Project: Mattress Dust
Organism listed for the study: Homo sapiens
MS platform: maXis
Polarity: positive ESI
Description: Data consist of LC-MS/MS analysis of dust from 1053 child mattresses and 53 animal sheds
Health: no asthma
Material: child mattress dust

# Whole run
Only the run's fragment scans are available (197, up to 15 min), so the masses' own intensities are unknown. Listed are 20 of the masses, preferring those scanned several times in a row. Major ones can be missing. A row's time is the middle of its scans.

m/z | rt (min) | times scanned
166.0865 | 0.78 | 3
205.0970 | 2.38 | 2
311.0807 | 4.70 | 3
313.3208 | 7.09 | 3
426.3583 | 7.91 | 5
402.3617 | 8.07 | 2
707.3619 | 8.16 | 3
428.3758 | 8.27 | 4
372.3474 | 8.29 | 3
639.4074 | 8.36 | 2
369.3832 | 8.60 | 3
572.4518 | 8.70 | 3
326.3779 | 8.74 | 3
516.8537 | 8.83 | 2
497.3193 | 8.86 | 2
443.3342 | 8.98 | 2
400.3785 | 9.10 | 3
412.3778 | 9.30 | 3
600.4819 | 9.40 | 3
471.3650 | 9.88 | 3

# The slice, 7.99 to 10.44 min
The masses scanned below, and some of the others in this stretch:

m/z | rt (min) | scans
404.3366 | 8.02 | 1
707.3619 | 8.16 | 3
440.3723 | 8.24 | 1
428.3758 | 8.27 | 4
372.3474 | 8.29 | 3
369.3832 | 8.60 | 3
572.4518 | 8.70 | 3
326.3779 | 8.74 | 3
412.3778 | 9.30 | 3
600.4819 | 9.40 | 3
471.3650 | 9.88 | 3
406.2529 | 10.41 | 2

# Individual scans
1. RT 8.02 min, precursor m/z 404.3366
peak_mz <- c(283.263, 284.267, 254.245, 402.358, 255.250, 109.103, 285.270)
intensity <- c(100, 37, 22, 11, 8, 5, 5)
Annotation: Best ion formula, uncertain: C22H46NO5+. A better scan would help confirm this. Estimated probability 0.80.
Peaks: m/z 109.103 C8H13+ | m/z 254.245 C16H32NO+ | m/z 283.263 C18H35O2+

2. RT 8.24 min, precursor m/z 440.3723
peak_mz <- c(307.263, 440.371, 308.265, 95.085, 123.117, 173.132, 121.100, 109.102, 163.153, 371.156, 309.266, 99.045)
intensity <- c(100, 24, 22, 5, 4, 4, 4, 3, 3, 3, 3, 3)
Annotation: Best ion formula, uncertain: C26H50NO4+. Estimated probability 0.57.
Peaks: m/z 95.085 C7H11+ | m/z 123.117 C9H15+ | m/z 307.263 C20H35O2+ | m/z 440.371 precursor
Possible structures for C26H50NO4 [M]+ (probability): CCCCCC=CCC=CCCCCCCCC(=O)OCC[N+](C)(C)CCOCCO (in silico) 17% | none of these 83%

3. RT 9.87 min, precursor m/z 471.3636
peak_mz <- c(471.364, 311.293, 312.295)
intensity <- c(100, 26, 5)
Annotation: Ion C25H52NaO6+, likely [M+Na]+ of C25H52O6; structure open. Another ion of the same compound would help confirm this. Estimated probability 0.83.
Peaks: m/z 311.293 C20H39O2+ | m/z 471.364 precursor

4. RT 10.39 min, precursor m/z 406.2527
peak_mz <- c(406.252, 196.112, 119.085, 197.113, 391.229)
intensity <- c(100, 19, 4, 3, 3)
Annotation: [M+H]+ of C30H31N, probably diAMS, CC(C)(c1ccccc1)c1ccc(Nc2ccc(C(C)(C)c3ccccc3)cc2)cc1. Estimated probability 0.84. Likely class: Benzene and substituted derivatives.
Peaks: m/z 119.085 C9H11+ from *C(C)(C)c1ccccc1 | m/z 196.112 C14H14N+ | m/z 406.252 precursor
Possible structures for C30H31N [M+H]+ (probability): diAMS, CC(C)(c1ccccc1)c1ccc(Nc2ccc(C(C)(C)c3ccccc3)cc2)cc1 84% | none of these 16%

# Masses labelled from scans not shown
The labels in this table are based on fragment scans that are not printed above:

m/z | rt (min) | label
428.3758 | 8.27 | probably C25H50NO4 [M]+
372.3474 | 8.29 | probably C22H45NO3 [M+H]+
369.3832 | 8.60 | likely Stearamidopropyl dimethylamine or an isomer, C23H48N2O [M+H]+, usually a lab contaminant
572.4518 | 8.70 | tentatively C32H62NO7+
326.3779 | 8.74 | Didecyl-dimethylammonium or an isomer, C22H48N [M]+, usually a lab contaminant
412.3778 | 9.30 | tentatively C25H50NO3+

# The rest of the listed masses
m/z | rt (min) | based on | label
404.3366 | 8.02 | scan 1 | tentatively C22H46NO5+
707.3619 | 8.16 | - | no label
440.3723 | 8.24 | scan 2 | tentatively C26H50NO4+
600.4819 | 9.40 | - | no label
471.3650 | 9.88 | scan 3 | probably C25H52O6 [M+Na]+
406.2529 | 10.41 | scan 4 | likely diAMS, C30H31N [M+H]+, usually a lab contaminant